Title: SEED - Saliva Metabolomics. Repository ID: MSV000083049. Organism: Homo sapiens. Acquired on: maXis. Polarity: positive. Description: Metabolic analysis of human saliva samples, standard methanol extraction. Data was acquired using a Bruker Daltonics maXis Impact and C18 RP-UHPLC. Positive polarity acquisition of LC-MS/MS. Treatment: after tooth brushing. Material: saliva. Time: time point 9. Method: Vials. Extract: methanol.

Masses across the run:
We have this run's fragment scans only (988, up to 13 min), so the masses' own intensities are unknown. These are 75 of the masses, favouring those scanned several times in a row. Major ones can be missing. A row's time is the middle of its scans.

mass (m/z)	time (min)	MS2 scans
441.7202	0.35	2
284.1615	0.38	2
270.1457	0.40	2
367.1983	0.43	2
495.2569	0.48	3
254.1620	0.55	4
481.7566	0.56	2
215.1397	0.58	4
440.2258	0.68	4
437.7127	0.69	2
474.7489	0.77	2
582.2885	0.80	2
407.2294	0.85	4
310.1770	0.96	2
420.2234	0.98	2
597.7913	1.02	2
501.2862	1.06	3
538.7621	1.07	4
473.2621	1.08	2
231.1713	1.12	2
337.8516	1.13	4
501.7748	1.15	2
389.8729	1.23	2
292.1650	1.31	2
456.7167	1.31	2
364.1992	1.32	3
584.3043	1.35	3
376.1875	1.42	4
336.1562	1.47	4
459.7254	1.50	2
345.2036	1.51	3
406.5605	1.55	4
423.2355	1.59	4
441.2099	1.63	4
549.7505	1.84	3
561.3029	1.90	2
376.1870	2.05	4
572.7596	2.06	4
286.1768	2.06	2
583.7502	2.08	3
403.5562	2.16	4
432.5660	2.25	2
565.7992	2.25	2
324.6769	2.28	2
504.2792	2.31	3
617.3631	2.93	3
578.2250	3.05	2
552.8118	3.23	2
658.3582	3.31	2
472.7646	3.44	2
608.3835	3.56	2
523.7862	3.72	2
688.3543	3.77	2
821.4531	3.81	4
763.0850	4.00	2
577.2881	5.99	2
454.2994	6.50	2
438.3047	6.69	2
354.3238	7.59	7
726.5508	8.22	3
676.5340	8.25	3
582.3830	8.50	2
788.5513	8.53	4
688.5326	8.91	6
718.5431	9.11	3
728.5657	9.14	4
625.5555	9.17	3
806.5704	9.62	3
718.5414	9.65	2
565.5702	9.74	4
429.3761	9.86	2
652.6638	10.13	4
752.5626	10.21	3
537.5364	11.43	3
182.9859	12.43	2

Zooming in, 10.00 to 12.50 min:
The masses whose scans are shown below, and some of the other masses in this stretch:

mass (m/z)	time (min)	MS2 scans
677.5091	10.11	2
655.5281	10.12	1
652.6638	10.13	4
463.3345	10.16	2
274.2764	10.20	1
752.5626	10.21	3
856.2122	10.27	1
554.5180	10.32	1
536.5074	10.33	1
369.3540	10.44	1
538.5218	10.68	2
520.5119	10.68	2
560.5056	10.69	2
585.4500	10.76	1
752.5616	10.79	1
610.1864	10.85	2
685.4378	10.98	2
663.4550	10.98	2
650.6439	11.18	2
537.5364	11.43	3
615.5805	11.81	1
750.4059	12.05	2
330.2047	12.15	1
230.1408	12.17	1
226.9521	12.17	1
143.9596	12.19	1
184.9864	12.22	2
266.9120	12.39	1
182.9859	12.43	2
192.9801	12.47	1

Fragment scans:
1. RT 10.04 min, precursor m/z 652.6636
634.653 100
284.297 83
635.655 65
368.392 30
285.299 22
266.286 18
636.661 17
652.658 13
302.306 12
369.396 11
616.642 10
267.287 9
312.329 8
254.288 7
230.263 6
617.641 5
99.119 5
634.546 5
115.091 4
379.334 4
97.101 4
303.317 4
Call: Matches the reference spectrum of Cer 42:0;O2: C42H85NO3, ion [M+H]+. Class: ceramide.
Peak formulas, by exact mass:
- 97.101 = C7H13+
- 254.288 = C17H36N+
- 266.286 = C18H36N+
- 284.297 = C18H38NO+
- 302.306 = C18H40NO2+
- 312.329 = C20H42NO+
- 368.392 = C24H50NO+
- 616.642 = C42H82NO+
- 634.653 = C42H84NO2+
- 652.658 = C42H86NO3+ (precursor)

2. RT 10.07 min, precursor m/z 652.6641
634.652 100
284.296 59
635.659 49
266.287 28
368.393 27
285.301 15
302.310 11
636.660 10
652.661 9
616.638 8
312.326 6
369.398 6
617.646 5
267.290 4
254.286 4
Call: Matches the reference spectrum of Cer 42:0;O2: C42H85NO3, ion [M+H]+. Compound class: ceramide.
Peak formulas, by exact mass:
- 254.286 = C17H36N+
- 266.287 = C18H36N+
- 284.296 = C18H38NO+
- 312.326 = C20H42NO+
- 368.393 = C24H50NO+
- 616.638 = C42H82NO+
- 634.652 = C42H84NO2+
- 652.661 = C42H86NO3+ (precursor)

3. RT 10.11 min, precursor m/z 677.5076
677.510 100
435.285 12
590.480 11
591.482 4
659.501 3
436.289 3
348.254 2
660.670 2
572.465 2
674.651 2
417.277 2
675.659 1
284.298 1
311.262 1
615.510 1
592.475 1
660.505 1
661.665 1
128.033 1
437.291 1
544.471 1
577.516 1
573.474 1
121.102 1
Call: C37H70N2NaO7+; most likely C37H70N2O7 as [M+Na]+. No structure assigned. Confidence 0.98. Likely class: Carboxylic acids and derivatives.
Peak formulas, by exact mass:
- 121.102 = C9H13+
- 128.033 = C3H7NNaO3+
- 284.298 = C18H38NO+
- 417.277 = C22H38N2NaO4+
- 435.285 = C22H40N2NaO5+
- 573.474 = C33H65O7+
- 615.510 = C36H68N2NaO4+
- 659.501 = C37H68N2NaO6+
- 677.510 = C37H70N2NaO7+ (precursor)
Chance of each structure for C37H70N2O7 [M+Na]+:
- CC(C)CCCCCCCCCCCC(=O)OC(CCCCCCCCCCCC(C)C)CC(=O)NCC(=O)NC(CO)C(=O)O: 48%
- NAGlySer 15:0/17:0, CCCCCCCCCCCCCCC(=O)OC(CCCCCCCC)CCCCCCCC(=O)NCC(=O)NC(CO)C(=O)O: 7%
- CCCC(C)CCCCCCCCCC(CC(=O)NCC(=O)NC(CO)C(=O)O)OC(=O)CCCCCCCCCCCC(C)C: 5%
- other: 40%

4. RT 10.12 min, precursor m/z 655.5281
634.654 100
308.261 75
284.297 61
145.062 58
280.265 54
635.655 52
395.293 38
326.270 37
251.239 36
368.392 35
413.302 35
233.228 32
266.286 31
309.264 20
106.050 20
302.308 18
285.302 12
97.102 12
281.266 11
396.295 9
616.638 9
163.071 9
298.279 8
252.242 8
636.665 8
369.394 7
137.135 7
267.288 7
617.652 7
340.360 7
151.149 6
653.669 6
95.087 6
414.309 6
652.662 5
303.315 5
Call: Comes out with scan 3, and the two masses fit one molecule, C37H70N2O7, as [M+Na]+ there and [M+H]+ here. So this ion is probably C37H71N2O7+.
Peak formulas, by exact mass:
- 95.087 = C7H11+
- 97.102 = C7H13+
- 106.050 = C3H8NO3+
- 137.135 = C10H17+
- 145.062 = C5H9N2O3+
- 151.149 = C11H19+
- 163.071 = C5H11N2O4+
- 233.228 = C17H29+
- 251.239 = C17H31O+
- 266.286 = C18H36N+
- 280.265 = C18H34NO+
- 284.297 = C18H38NO+
- 302.308 = C18H40NO2+
- 308.261 = C19H34NO2+
- 326.270 = C19H36NO3+
- 340.360 = C22H46NO+
- 368.392 = C24H50NO+
- 395.293 = C22H39N2O4+
- 413.302 = C22H41N2O5+

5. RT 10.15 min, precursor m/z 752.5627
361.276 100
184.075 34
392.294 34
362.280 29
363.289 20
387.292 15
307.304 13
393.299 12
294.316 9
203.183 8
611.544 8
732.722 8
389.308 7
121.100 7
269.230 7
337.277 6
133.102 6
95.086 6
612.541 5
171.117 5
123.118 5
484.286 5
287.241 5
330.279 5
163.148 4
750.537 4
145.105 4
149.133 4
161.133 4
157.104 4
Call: Ion formula C43H79NO7P+; adduct and structure open. Confidence 1.00. Likely class: Glycerophospholipids.
Peak formulas, by exact mass:
- 95.086 = C7H11+
- 121.100 = C9H13+
- 123.118 = C9H15+
- 133.102 = C10H13+
- 149.133 = C11H17+
- 161.133 = C12H17+
- 163.148 = C12H19+
- 171.117 = C13H15+
- 269.230 = C20H29+
- 287.241 = C20H31O+
- 294.316 = C20H40N+
- 307.304 = C21H39O+
- 330.279 = C22H36NO+
- 337.277 = C21H37O3+
- 361.276 = C23H37O3+
- 363.289 = C23H39O3+
- 387.292 = C25H39O3+
- 389.308 = C25H41O3+
- 484.286 = C25H43NO6P+
- 611.544 = C41H71O3+
- 612.541 = C40H70NO3+

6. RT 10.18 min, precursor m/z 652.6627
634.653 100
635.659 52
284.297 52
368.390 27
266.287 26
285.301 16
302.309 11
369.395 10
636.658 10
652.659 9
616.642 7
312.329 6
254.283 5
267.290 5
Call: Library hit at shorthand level: Cer 42:0;O2 | C42H85NO3 | [M+H]+. Class: ceramide.
Peak formulas, by exact mass:
- 254.283 = C17H36N+
- 266.287 = C18H36N+
- 284.297 = C18H38NO+
- 302.309 = C18H40NO2+
- 312.329 = C20H42NO+
- 368.390 = C24H50NO+
- 616.642 = C42H82NO+
- 634.653 = C42H84NO2+
- 652.659 = C42H86NO3+ (precursor)

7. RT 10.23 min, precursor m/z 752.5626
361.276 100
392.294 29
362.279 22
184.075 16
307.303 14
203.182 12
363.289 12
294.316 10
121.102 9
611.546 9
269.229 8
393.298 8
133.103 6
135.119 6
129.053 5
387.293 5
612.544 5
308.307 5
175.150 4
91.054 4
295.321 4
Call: Ion formula C43H79NO7P+; adduct and structure open. Confidence 1.00. Likely class: Glycerophospholipids.
Peak formulas, by exact mass:
- 91.054 = C7H7+
- 121.102 = C9H13+
- 129.053 = C6H9O3+
- 133.103 = C10H13+
- 135.119 = C10H15+
- 175.150 = C13H19+
- 269.229 = C20H29+
- 294.316 = C20H40N+
- 307.303 = C21H39O+
- 361.276 = C23H37O3+
- 363.289 = C23H39O3+
- 611.546 = C41H71O3+

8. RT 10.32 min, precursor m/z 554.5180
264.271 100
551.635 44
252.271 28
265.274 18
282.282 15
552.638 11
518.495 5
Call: A weak lead: Cer 34:1;O3, C34H67NO4, [M+H]+. Confidence 0.54.
Peak formulas, by exact mass:
- 252.271 = C17H34N+
- 264.271 = C18H34N+
- 282.282 = C18H36NO+
- 518.495 = C34H64NO2+

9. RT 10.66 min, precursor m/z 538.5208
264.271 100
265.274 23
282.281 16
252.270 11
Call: Fragments are those of a ceramide. Mass fits Cer 18:1;O2/16:0, C34H67NO3, as [M+H]+.
Peak formulas, by exact mass:
- 252.270 = C17H34N+
- 264.271 = C18H34N+
- 282.281 = C18H36NO+

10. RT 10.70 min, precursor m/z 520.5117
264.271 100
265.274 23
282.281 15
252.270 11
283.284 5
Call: Elutes with scan 9, and together they fit one molecule, C34H67NO3, as [M+H]+ there and [M+H-H2O]+ here. ceramide; Cer 18:1;O2/16:0; C34H67NO3; [M+H-H2O]+.
Peak formulas, by exact mass:
- 252.270 = C17H34N+
- 264.271 = C18H34N+
- 282.281 = C18H36NO+

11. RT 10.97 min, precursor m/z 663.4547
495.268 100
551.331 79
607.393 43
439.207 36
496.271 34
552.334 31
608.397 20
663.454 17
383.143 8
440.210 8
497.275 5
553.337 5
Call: C42H63O4P, seen as [M+H]+. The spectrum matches Tris(2,4-di-tert-butylphenyl)phosphate, CC(C)(C)c1ccc(OP(=O)(Oc2ccc(C(C)(C)C)cc2C(C)(C)C)Oc2ccc(C(C)(C)C)cc2C(C)(C)C)c(C(C)(C)C)c1 (MSI level 2). Compound class: Organic phosphoric acids and derivatives.
Peak formulas, by exact mass:
- 383.143 = C22H24O4P+
- 439.207 = C26H32O4P+
- 495.268 = C30H40O4P+
- 551.331 = C34H48O4P+
- 607.393 = C38H56O4P+
- 663.454 = C42H64O4P+ (precursor)

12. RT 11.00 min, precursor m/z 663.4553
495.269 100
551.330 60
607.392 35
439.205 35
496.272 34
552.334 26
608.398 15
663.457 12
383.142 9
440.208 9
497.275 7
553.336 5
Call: Putatively Tris(2,4-di-tert-butylphenyl)phosphate (C42H63O4P, [M+H]+): CC(C)(C)c1ccc(OP(=O)(Oc2ccc(C(C)(C)C)cc2C(C)(C)C)Oc2ccc(C(C)(C)C)cc2C(C)(C)C)c(C(C)(C)C)c1. Belongs to Organic phosphoric acids and derivatives.
Peak formulas, by exact mass:
- 383.142 = C22H24O4P+
- 439.205 = C26H32O4P+
- 495.269 = C30H40O4P+
- 551.330 = C34H48O4P+
- 607.392 = C38H56O4P+
- 663.457 = C42H64O4P+ (precursor)

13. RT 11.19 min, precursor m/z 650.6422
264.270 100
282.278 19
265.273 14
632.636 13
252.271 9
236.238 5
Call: Tentative: Cer 18:1;O2/24:0 (C42H83NO3, [M+H]+). Double-bond positions are not determined. Class: ceramide.
Peak formulas, by exact mass:
- 252.271 = C17H34N+
- 264.270 = C18H34N+
- 282.278 = C18H36NO+
- 632.636 = C42H82NO2+

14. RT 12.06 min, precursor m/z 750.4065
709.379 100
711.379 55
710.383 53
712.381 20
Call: Tentative formulas, best first: C46H56NO8+ 0.14. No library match.

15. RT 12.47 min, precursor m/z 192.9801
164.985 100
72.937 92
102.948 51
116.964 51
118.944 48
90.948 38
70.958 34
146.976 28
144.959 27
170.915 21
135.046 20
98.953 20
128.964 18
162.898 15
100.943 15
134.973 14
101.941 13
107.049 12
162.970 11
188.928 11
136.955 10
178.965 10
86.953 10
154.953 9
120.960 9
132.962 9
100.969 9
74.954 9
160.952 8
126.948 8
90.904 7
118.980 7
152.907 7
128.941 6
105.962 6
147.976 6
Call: Reads as inorganic or metal-containing ion. Confidence 0.80.

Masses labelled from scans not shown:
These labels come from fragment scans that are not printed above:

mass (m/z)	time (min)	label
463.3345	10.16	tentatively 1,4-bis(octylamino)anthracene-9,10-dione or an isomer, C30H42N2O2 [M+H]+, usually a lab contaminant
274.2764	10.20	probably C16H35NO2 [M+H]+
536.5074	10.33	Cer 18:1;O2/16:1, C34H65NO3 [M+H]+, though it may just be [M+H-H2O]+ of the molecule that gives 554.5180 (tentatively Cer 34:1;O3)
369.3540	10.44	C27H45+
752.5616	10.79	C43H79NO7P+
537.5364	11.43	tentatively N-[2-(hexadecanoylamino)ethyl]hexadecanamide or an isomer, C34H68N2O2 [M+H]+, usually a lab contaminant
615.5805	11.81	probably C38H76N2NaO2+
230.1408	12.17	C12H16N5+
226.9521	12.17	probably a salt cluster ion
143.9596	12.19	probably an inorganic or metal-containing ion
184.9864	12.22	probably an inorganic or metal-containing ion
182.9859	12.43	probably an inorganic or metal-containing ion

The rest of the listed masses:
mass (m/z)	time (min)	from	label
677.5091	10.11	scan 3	probably C37H70N2O7 [M+Na]+
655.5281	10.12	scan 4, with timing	probably [M+H]+ of the molecule that gives 677.5091 (C37H70N2O7)
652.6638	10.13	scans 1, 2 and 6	putatively Cer 42:0;O2, C42H85NO3 [M+H]+
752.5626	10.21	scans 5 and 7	C43H79NO7P+
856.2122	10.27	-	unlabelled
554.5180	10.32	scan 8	tentatively Cer 34:1;O3, C34H67NO4 [M+H]+
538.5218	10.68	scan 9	Cer 18:1;O2/16:0, C34H67NO3 [M+H]+
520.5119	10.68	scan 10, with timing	probably [M+H-H2O]+ of the molecule that gives 538.5218 (Cer 18:1;O2/16:0)
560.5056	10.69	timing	probably [M+Na]+ of the molecule that gives 538.5218 (Cer 18:1;O2/16:0)
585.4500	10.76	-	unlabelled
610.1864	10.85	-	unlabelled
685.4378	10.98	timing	probably [M+Na]+ of the molecule that gives 663.4550 (putatively Tris(2,4-di-tert-butylphenyl)phosphate), usually a lab contaminant
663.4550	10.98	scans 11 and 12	putatively Tris(2,4-di-tert-butylphenyl)phosphate, C42H63O4P [M+H]+, usually a lab contaminant
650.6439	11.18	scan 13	tentatively Cer 18:1;O2/24:0 or an isomer, C42H83NO3 [M+H]+
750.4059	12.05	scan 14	unlabelled
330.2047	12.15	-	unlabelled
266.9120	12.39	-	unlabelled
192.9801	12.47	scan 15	probably an inorganic or metal-containing ion

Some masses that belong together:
- At 10.11 min, 2 masses probably come from one molecule, C37H70N2O7: 677.5091 [M+Na]+ and 655.5281 [M+H]+.
- At 10.68 min, 3 masses probably come from one molecule, Cer 18:1;O2/16:0 (C34H67NO3): 538.5218 [M+H]+, 560.5056 [M+Na]+ and 520.5119 [M+H-H2O]+.
- At 10.98 min, 2 masses probably come from one molecule, putatively Tris(2,4-di-tert-butylphenyl)phosphate (C42H63O4P), usually a lab contaminant: 663.4550 [M+H]+ and 685.4378 [M+Na]+.